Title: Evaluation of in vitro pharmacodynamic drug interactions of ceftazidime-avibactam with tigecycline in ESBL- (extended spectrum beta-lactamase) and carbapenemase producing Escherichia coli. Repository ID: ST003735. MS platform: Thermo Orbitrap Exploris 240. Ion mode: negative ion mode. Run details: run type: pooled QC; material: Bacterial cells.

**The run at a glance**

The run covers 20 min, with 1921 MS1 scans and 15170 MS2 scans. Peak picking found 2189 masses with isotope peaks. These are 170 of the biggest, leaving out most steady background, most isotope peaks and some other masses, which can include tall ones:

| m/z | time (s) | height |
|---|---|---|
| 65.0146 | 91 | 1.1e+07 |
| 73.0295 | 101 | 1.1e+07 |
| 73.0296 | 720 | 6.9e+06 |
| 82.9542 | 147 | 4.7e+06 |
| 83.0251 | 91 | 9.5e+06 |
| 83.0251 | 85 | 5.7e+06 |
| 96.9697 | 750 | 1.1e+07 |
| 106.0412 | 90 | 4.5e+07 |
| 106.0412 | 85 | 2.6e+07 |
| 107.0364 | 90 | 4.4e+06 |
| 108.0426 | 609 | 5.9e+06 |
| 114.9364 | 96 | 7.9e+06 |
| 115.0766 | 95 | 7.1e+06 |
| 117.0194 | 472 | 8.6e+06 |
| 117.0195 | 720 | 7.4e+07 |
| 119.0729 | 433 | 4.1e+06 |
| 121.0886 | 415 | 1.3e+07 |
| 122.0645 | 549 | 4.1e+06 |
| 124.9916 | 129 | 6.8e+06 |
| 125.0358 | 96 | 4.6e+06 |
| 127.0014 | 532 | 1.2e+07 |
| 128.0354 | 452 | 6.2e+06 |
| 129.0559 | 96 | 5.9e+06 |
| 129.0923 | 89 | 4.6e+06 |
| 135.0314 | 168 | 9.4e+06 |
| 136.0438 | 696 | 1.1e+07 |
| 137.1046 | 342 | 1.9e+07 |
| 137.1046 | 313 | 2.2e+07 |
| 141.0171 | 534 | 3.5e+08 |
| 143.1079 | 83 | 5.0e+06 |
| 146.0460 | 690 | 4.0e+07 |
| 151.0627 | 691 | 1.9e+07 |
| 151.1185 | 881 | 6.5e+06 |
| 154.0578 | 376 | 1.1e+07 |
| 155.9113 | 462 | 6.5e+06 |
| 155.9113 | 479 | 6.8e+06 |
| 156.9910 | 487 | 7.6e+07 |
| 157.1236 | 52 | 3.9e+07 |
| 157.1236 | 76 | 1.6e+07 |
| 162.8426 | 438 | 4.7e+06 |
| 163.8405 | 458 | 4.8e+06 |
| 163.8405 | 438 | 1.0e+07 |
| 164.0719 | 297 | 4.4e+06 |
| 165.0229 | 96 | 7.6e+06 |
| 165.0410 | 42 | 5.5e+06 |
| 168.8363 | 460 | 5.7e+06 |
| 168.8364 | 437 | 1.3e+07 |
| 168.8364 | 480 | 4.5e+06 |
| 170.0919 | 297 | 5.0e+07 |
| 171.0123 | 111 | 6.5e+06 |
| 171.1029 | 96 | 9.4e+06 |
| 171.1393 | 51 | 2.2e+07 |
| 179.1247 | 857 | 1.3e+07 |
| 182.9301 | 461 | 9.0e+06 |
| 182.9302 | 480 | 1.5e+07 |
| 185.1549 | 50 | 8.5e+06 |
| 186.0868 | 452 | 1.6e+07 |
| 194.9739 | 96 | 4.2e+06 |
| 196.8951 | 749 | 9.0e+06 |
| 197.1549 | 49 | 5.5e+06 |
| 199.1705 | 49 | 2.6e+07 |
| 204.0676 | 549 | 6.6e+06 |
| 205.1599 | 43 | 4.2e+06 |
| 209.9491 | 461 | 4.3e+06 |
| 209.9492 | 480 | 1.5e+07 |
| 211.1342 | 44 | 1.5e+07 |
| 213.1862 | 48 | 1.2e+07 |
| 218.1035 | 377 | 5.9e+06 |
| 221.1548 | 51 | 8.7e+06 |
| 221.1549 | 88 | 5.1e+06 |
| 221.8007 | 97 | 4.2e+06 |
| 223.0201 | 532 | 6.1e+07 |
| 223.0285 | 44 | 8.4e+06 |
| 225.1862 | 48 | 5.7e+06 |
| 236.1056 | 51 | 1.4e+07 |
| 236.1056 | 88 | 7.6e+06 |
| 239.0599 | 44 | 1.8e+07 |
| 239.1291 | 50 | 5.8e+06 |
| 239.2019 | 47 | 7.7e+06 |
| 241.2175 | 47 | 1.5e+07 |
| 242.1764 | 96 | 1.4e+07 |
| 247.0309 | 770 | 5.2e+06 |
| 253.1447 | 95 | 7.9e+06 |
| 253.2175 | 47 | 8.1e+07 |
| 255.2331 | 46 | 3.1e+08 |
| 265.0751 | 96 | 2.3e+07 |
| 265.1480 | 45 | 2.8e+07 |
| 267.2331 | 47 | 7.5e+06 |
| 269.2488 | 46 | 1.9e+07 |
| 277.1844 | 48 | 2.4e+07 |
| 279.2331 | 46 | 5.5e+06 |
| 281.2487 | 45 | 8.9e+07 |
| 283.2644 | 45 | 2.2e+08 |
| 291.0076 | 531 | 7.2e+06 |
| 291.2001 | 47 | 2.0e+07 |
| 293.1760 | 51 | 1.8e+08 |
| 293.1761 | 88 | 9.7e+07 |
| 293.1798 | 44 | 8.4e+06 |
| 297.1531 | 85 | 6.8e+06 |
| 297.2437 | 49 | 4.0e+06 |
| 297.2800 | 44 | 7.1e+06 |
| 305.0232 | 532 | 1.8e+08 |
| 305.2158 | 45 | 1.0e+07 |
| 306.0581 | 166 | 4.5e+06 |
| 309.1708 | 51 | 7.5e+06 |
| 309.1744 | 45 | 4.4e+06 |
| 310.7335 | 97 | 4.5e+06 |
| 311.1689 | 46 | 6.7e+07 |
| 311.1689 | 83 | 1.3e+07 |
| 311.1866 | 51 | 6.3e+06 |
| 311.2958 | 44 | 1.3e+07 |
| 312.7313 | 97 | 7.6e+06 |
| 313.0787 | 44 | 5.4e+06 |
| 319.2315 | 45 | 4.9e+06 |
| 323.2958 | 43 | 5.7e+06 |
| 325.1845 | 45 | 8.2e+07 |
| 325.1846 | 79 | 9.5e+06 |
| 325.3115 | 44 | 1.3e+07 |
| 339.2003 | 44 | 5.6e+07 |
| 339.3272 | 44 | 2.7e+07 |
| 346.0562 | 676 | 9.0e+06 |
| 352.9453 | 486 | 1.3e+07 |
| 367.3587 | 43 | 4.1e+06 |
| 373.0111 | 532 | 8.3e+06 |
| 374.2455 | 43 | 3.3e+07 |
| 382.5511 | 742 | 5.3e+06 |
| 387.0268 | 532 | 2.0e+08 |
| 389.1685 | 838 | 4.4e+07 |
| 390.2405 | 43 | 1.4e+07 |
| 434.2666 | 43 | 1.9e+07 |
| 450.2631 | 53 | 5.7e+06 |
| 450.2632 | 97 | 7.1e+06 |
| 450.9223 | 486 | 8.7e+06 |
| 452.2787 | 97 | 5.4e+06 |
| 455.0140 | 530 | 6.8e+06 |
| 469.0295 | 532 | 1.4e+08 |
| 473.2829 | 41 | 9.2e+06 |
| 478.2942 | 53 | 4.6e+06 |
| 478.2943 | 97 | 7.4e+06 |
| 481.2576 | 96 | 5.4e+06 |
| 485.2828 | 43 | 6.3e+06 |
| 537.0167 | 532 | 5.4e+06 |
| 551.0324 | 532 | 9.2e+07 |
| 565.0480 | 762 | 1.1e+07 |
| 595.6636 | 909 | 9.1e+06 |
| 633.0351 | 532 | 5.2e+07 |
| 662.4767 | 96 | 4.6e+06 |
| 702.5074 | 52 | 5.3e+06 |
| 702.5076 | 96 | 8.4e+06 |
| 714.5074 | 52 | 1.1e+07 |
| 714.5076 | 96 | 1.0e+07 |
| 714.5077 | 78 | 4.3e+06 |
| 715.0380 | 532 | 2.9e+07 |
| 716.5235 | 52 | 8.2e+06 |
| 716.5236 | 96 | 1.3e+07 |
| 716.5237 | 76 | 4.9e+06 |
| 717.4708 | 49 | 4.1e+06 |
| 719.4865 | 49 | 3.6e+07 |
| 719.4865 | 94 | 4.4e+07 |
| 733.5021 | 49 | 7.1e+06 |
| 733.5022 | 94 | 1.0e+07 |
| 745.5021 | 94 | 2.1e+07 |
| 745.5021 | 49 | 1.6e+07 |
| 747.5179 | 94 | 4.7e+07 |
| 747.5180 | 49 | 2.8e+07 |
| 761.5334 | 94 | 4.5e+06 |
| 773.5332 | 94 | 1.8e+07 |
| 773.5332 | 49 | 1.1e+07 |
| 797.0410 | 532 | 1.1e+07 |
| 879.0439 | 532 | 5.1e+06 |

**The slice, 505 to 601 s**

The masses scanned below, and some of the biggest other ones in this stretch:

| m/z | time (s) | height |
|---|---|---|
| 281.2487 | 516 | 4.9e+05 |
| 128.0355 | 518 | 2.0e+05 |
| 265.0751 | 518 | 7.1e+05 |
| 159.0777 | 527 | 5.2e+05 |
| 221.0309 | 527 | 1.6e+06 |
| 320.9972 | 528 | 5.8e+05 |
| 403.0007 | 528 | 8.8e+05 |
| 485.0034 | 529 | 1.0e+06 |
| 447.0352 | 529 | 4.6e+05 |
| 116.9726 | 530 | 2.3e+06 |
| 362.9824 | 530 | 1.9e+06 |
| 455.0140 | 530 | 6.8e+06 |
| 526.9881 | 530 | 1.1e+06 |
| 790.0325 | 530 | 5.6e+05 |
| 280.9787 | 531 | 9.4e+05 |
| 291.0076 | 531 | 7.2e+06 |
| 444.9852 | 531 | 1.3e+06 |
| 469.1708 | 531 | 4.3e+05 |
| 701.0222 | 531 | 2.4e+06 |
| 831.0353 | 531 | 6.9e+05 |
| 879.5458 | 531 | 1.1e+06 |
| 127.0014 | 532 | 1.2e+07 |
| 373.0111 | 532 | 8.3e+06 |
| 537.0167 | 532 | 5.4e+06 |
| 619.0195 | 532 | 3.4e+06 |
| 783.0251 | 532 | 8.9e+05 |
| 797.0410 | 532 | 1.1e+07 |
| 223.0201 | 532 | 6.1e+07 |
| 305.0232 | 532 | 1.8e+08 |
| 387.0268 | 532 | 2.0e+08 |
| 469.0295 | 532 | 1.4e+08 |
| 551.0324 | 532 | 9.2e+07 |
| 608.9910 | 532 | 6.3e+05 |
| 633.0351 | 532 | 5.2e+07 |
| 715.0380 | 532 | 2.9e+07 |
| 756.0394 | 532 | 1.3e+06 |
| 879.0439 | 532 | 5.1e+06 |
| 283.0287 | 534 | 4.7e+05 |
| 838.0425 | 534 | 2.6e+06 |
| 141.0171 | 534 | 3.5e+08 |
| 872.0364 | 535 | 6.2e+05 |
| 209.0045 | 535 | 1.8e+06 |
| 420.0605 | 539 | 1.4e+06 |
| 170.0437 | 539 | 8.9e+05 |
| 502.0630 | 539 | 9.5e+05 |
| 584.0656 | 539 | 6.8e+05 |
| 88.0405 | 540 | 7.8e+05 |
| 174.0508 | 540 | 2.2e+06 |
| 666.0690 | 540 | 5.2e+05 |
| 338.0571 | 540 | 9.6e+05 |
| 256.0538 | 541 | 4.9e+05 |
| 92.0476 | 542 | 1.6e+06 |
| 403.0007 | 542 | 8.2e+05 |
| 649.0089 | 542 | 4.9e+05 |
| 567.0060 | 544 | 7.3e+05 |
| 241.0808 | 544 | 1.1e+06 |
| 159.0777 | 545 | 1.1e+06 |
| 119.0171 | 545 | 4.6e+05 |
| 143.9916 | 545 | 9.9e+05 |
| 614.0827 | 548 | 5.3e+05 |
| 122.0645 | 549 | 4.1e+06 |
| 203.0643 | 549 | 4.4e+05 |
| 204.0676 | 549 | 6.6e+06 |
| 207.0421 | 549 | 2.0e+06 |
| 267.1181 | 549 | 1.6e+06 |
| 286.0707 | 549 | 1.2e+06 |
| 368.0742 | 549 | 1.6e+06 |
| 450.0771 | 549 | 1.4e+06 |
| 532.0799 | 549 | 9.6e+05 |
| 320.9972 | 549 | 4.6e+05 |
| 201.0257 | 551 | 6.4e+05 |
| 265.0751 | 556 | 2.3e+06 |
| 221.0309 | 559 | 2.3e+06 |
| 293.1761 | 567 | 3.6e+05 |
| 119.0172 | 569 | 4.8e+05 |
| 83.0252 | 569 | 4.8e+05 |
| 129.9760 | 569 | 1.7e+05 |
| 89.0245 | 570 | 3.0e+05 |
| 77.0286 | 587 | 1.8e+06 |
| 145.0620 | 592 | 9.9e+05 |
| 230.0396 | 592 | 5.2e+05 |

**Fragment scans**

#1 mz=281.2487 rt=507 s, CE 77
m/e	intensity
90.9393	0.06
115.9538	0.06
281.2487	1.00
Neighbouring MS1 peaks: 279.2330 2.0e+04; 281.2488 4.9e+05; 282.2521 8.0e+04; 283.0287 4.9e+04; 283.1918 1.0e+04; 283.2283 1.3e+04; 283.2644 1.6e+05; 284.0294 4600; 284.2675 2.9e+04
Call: Ion formula C18H33O2-; adduct and structure open. This scan alone may not settle the call.

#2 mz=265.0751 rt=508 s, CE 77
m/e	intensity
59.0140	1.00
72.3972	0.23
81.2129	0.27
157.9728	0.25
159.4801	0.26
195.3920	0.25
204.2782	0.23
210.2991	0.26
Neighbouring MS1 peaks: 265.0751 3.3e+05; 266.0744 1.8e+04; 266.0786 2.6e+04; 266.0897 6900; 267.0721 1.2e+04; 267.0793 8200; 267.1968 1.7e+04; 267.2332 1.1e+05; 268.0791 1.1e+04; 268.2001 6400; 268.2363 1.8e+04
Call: Ion formula probably C10H17O6S-. This scan alone may not settle the call. Some main peaks are unassigned, so the spectrum may be mixed.

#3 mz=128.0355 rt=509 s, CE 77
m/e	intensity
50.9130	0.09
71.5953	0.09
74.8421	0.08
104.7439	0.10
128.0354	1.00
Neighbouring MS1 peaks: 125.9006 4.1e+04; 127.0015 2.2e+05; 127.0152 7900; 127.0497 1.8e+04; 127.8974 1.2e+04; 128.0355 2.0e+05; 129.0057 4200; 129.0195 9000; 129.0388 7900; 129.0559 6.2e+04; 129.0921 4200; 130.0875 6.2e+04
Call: Ion formula probably C5H6NO3-. This scan alone may not settle the call.

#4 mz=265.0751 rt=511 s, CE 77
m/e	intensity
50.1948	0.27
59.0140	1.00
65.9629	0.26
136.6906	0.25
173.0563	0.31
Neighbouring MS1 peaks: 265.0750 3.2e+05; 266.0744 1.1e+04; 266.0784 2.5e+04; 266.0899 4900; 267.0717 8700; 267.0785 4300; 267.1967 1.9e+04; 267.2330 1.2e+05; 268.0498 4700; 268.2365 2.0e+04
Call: Ion formula probably C10H17O6S-. This scan alone may not settle the call. Some main peaks are unassigned, so the spectrum may be mixed.

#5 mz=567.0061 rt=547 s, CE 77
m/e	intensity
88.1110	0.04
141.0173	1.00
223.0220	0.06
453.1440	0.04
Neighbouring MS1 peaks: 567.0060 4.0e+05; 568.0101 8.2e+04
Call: Reads as salt cluster ion (C12H21O16PNa5-). This scan alone may not settle the call.

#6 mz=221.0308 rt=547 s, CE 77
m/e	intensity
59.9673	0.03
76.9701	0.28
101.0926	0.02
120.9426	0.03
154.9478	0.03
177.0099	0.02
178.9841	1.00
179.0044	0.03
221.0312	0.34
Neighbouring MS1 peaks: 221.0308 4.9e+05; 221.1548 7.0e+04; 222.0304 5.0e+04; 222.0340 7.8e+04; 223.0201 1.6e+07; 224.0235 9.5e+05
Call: Reads as inorganic or metal-containing ion.

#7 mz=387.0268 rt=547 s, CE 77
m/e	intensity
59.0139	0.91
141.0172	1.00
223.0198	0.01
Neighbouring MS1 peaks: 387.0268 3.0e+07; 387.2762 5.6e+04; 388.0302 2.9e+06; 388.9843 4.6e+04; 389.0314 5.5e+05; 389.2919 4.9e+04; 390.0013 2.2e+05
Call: Reads as salt cluster ion (C10H15O10Na4-).

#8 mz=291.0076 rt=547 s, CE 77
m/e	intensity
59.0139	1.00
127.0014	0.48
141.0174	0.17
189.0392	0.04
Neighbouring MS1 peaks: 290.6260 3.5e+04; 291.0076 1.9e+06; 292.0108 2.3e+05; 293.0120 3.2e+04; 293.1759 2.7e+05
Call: Ion formula C7H14Cl2N2O4P-; adduct and structure open. This scan alone may not settle the call.

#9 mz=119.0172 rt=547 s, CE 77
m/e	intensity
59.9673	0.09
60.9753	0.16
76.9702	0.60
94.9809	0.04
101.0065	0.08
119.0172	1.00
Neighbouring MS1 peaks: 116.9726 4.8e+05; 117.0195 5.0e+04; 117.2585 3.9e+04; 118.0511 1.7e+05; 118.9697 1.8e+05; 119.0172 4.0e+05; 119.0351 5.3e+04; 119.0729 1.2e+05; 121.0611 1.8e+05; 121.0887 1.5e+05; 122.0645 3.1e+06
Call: Ion formula probably C4H7O2S-. Likely class: Sulfonyls.
Peak assignments: 60.9753 = CHOS-; 76.9702 = CHO2S-; 101.0065 = C4H5OS-; 119.0172 = C4H7O2S- (precursor)

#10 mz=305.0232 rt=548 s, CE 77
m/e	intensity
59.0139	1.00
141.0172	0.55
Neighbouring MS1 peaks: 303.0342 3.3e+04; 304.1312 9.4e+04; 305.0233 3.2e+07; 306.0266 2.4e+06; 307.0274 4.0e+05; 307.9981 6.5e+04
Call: Comes out with scan 8, and the two masses fit one molecule, C6H13Cl2N2O2P, as [M+HCOO]- there and [M+CH3COO]- here. Going by this scan only: Reads as salt cluster ion (C8H12O8Na3-).

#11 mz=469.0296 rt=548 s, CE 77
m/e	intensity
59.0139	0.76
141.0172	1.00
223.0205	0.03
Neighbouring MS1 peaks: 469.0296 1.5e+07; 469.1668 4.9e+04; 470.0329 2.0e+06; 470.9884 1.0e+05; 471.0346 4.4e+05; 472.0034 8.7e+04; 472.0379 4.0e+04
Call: Reads as salt cluster ion (C12H18O12Na5-).

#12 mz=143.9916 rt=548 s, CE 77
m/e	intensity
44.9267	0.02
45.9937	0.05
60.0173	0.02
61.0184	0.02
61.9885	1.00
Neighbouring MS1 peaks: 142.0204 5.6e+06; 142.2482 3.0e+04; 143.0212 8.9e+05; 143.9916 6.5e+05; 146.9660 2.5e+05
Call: Reads as salt cluster ion (C2H3NO5Na-).

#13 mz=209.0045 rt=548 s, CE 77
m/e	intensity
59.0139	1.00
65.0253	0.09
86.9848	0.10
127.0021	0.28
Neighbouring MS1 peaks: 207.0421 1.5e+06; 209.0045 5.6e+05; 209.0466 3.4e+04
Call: Reads as salt cluster ion (C5H7O6Na2-). This scan alone may not settle the call.

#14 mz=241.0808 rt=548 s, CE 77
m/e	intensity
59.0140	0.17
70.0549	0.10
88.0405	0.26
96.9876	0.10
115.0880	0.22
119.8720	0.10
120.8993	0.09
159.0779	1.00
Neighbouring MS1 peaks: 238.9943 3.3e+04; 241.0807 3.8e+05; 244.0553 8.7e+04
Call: No confident match or formula.

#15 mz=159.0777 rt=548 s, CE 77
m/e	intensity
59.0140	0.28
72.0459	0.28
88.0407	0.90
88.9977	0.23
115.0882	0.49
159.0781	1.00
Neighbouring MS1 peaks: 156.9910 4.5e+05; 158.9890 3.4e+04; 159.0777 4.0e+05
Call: Tentatively alanyl-L-alanine, CC(N)C(=O)NC(C)C(=O)O or a related isomer (C6H12N2O3, [M-H]-). Likely class: Carboxylic acids and derivatives.
Peak assignments: 59.0140 = C2H3O2-; 72.0459 = C3H6NO-; 88.0407 = C3H6NO2-; 115.0882 = C5H11N2O-; 159.0781 = C6H11N2O3- (precursor)

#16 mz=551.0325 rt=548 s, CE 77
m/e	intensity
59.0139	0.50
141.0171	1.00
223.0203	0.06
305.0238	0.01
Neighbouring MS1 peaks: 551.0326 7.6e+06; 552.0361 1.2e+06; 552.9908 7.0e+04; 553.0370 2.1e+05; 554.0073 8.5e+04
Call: Reads as salt cluster ion (C14H21O14Na6-).

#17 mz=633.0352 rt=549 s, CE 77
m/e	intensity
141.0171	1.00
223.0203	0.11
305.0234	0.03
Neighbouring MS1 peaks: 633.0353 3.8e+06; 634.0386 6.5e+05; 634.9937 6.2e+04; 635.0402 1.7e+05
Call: Reads as salt cluster ion (C16H24O16Na7-).

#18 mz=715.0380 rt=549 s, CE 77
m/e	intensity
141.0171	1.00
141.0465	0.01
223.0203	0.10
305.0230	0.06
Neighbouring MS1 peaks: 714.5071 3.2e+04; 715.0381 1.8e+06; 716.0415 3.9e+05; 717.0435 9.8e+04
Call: Reads as salt cluster ion (C18H27O18Na8-).

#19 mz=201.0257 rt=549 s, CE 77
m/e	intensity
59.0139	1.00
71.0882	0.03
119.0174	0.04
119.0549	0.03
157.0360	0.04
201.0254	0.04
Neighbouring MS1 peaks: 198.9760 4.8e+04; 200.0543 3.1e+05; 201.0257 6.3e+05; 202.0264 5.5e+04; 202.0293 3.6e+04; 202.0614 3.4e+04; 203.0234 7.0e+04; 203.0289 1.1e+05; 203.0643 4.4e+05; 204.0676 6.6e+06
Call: Tentative formulas, best first: C5H13O4S2- 0.22.

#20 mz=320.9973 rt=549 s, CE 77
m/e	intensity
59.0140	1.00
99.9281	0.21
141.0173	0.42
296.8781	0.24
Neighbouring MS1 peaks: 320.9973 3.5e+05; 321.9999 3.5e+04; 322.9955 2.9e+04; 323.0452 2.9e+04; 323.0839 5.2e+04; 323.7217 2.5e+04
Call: Reads as salt cluster ion (C8H12O8Na2K-). This scan alone may not settle the call.

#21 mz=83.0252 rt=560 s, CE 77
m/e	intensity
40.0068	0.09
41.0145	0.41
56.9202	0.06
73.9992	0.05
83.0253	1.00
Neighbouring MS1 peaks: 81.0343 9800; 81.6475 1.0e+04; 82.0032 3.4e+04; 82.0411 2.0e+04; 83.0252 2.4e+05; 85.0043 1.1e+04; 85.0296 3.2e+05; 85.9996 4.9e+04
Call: Ion formula C3H3N2O-; adduct and structure open.
Candidates for C3H4N2O [M-H]-, with the chance of each: 1,3-Dihydroimidazol-2-one, O=c1[nH]cc[nH]1: 0.28; 4H-1,3-oxazol-5-imine, N=C1CN=CO1: 0.05; Cyanoacetamide, N#CCC(N)=O: 0.05; none of these: 0.62

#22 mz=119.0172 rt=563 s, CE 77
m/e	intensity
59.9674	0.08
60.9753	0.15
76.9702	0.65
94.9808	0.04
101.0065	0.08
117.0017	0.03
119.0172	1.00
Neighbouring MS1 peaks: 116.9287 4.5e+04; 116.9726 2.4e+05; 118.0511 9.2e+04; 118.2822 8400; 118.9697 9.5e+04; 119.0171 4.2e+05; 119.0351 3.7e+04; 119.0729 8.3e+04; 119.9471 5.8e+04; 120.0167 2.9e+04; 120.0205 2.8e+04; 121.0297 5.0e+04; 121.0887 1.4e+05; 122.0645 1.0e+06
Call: Ion formula probably C4H7O2S-. Likely class: Sulfonyls.
Peak assignments: 60.9753 = CHOS-; 76.9702 = CHO2S-; 101.0065 = C4H5OS-; 119.0172 = C4H7O2S- (precursor)

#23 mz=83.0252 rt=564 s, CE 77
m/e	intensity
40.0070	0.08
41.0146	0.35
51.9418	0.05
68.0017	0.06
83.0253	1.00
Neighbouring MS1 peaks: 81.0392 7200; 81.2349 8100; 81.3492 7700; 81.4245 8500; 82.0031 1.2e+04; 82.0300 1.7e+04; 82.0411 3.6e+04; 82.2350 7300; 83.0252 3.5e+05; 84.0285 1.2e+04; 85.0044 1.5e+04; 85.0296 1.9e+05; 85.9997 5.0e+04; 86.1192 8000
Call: Ion C3H3N2O-, likely [M-H]- of C3H4N2O; structure open.
Candidates for C3H4N2O [M-H]-, with the chance of each: N-cyanoacetamide, CC(=O)NC#N: 0.43; none of these: 0.57
Peak assignments: 68.0017 = C2N2O-•; 83.0253 = C3H3N2O- (precursor)

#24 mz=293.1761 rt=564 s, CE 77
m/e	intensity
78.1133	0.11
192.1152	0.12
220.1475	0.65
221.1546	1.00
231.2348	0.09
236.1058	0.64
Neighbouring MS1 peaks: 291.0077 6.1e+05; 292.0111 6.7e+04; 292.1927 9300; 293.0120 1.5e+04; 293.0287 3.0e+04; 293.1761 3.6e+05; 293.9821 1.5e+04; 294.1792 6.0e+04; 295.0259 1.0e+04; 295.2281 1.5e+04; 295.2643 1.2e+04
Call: C17H25O4- fits the precursor's mass; [M+CH3COO]- of C15H22O2. Structure not assigned.
Peak assignments: 192.1152 = C12H16O2-•; 220.1475 = C14H20O2-•; 221.1546 = C14H21O2-; 236.1058 = C13H16O4-•

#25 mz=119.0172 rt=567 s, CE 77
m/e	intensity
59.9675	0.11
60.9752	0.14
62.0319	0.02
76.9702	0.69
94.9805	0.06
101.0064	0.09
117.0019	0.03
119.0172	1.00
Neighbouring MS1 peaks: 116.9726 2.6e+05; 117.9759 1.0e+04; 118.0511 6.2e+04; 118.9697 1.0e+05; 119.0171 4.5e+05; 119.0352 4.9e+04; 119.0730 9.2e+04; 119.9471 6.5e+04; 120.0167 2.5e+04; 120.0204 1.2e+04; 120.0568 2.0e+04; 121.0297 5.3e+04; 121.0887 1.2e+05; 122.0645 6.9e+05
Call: Ion formula probably C4H7O2S-. Likely class: Sulfonyls.
Peak assignments: 60.9752 = CHOS-; 76.9702 = CHO2S-; 101.0064 = C4H5OS-; 119.0172 = C4H7O2S- (precursor)

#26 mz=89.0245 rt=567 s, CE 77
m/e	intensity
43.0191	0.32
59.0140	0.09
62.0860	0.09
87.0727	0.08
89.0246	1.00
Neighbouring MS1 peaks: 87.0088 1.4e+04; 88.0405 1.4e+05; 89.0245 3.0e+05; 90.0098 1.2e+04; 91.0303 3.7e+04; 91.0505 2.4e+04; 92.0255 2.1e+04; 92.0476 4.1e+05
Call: Ion formula C3H5O3-; adduct and structure open.
Peak assignments: 43.0191 = C2H3O-; 59.0140 = C2H3O2-; 89.0246 = C3H5O3- (precursor)

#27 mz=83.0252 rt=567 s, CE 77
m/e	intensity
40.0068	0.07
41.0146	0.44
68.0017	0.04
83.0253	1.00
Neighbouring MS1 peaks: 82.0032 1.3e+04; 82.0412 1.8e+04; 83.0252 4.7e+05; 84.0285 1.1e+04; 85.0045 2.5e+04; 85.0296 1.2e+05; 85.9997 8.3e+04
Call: Ion C3H3N2O-, likely [M-H]- of C3H4N2O; structure open.
Candidates for C3H4N2O [M-H]-, with the chance of each: N-cyanoacetamide, CC(=O)NC#N: 0.43; none of these: 0.57

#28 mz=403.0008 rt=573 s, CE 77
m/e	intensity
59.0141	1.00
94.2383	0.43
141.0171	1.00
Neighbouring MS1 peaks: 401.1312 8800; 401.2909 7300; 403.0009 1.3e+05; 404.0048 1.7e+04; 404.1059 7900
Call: Reads as salt cluster ion (C8H15O12PNa3-).

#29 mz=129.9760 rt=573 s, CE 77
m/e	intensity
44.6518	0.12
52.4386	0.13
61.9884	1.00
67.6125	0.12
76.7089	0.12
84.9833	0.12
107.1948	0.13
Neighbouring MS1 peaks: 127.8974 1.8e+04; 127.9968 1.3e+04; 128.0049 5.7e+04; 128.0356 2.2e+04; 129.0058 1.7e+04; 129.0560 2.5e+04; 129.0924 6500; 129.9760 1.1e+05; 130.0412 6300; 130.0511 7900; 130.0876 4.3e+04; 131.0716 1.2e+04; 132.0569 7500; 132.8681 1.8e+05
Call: Reads as salt cluster ion (CHNO5Na-). This scan alone may not settle the call.

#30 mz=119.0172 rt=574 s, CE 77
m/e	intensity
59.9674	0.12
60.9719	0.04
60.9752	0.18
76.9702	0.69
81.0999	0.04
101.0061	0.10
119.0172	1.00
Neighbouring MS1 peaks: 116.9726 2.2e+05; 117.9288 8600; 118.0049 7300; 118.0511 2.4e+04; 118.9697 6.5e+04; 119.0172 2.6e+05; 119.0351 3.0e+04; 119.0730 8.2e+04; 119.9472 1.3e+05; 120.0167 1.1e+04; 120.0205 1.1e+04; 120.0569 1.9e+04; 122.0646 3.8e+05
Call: Ion formula probably C4H7O2S-. Likely class: Sulfonyls.
Peak assignments: 60.9752 = CHOS-; 76.9702 = CHO2S-; 101.0061 = C4H5OS-; 119.0172 = C4H7O2S- (precursor)

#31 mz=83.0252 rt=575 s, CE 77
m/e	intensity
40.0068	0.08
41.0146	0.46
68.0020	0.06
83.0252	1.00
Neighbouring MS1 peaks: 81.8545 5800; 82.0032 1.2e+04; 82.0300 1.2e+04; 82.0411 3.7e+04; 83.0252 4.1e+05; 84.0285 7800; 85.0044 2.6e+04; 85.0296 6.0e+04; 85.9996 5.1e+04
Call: Ion C3H3N2O-, likely [M-H]- of C3H4N2O; structure open.
Candidates for C3H4N2O [M-H]-, with the chance of each: N-cyanoacetamide, CC(=O)NC#N: 0.43; none of these: 0.57
Peak assignments: 68.0020 = C2N2O-•; 83.0252 = C3H3N2O- (precursor)

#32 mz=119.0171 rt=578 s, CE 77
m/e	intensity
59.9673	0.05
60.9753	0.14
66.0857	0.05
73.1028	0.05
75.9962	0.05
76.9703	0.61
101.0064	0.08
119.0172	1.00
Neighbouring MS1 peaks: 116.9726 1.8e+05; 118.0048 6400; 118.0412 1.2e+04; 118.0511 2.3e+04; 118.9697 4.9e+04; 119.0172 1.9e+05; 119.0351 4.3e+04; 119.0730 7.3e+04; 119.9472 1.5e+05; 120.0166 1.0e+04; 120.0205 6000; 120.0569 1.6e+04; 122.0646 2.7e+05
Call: Ion formula probably C4H7O2S-.
Peak assignments: 60.9753 = CHOS-; 76.9703 = CHO2S-; 101.0064 = C4H5OS-; 119.0172 = C4H7O2S- (precursor)

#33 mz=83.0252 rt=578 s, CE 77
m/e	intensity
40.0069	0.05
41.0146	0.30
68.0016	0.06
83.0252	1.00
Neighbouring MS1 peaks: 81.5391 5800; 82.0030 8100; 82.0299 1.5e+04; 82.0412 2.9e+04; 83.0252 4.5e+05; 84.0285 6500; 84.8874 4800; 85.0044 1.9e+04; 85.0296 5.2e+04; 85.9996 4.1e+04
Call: Ion C3H3N2O-, likely [M-H]- of C3H4N2O; structure open.
Candidates for C3H4N2O [M-H]-, with the chance of each: N-cyanoacetamide, CC(=O)NC#N: 0.43; none of these: 0.57
Peak assignments: 68.0016 = C2N2O-•; 83.0252 = C3H3N2O- (precursor)

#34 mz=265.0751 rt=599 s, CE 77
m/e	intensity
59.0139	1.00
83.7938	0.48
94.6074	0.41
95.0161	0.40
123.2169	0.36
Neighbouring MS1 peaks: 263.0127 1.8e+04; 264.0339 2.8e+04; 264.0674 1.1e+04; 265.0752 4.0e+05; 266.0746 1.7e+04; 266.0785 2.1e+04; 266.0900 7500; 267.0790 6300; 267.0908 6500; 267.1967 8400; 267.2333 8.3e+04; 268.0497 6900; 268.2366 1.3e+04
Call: Ion formula probably C10H17O6S-. This scan alone may not settle the call.

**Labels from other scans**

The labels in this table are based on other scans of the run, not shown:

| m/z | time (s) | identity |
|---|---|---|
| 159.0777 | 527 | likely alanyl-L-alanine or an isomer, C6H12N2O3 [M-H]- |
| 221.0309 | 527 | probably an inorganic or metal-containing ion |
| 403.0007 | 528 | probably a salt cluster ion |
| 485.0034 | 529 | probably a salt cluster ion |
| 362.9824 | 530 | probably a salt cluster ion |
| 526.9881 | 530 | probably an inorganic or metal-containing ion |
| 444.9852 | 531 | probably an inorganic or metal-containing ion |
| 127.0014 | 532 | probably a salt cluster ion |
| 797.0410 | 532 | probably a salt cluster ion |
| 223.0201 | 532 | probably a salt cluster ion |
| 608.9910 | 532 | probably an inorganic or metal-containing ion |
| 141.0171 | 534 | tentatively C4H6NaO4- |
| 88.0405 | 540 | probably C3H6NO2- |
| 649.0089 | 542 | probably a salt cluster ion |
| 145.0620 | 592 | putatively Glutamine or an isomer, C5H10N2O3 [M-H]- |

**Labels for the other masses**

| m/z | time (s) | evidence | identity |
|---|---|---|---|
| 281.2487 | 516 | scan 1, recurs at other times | probably C18H33O2- (perhaps background, or a peak's tail) |
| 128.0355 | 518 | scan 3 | tentatively C5H6NO3- |
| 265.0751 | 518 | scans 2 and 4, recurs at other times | tentatively C10H17O6S- (the spectrum may be mixed) (perhaps background, or a peak's tail) |
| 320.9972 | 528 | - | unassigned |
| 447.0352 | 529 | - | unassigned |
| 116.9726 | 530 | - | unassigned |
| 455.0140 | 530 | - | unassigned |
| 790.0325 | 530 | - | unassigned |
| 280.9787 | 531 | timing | probably [M+Cl]- of the molecule that gives 291.0076 (C6H13Cl2N2O2P) |
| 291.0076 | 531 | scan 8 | probably C7H14Cl2N2O4P-, which with 305.0232 and 280.9787 fits [M+HCOO]- of C6H13Cl2N2O2P |
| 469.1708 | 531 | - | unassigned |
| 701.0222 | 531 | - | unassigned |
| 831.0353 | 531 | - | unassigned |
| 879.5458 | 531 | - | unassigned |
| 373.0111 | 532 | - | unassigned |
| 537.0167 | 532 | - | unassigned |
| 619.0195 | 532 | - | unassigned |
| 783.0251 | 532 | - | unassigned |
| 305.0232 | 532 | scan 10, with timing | probably [M+CH3COO]- of the molecule that gives 291.0076 (C6H13Cl2N2O2P) |
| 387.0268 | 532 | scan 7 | probably a salt cluster ion |
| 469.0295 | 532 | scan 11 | probably a salt cluster ion |
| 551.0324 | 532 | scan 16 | probably a salt cluster ion |
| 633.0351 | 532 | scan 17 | probably a salt cluster ion |
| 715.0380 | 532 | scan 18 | probably a salt cluster ion |
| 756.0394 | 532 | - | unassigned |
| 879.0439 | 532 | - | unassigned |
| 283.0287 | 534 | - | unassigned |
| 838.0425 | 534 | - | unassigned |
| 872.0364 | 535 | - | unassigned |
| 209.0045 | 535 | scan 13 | probably a salt cluster ion |
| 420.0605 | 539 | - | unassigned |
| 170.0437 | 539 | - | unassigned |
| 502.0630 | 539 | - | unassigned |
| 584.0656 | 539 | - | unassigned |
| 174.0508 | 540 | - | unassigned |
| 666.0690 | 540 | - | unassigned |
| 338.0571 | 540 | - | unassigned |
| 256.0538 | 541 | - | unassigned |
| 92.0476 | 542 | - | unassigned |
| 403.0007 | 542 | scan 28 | probably a salt cluster ion |
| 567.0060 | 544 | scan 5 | probably a salt cluster ion |
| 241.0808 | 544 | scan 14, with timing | probably [M-H+CH3COONa]- of the molecule that gives 159.0777 (tentatively alanyl-L-alanine or an isomer) |
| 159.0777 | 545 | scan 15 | tentatively alanyl-L-alanine or an isomer, C6H12N2O3 [M-H]- |
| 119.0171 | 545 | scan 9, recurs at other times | tentatively C4H7O2S- (perhaps background, or a peak's tail) |
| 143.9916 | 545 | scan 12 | probably a salt cluster ion |
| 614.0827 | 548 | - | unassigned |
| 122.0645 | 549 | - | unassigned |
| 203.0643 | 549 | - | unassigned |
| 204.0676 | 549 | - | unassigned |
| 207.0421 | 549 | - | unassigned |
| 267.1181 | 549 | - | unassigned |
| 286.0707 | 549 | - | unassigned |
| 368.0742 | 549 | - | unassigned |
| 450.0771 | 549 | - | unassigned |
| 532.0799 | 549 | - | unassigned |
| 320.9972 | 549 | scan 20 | probably a salt cluster ion |
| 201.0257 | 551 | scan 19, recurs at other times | unassigned (perhaps background, or a peak's tail) |
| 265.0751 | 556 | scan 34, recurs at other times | tentatively C10H17O6S- (perhaps background, or a peak's tail) |
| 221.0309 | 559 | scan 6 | probably an inorganic or metal-containing ion |
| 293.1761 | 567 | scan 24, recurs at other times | probably C15H22O2 [M+CH3COO]- (perhaps background, or a peak's tail) |
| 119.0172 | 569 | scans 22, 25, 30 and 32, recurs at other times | tentatively C4H7O2S- (perhaps background, or a peak's tail) |
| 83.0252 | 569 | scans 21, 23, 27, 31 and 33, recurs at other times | probably C3H4N2O [M-H]- (perhaps background, or a peak's tail) |
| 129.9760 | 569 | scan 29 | probably a salt cluster ion |
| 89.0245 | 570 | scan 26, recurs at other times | C3H5O3- (perhaps background, or a peak's tail) |
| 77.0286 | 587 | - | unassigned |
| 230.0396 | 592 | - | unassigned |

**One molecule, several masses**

- At 531 s, 3 masses probably come from one molecule, C6H13Cl2N2O2P: 291.0076 [M+HCOO]-, 305.0232 [M+CH3COO]- and 280.9787 [M+Cl]-.
- At 545 s, 2 masses probably come from one molecule, tentatively alanyl-L-alanine or an isomer (C6H12N2O3): 159.0777 [M-H]- and 241.0808 [M-H+CH3COONa]-.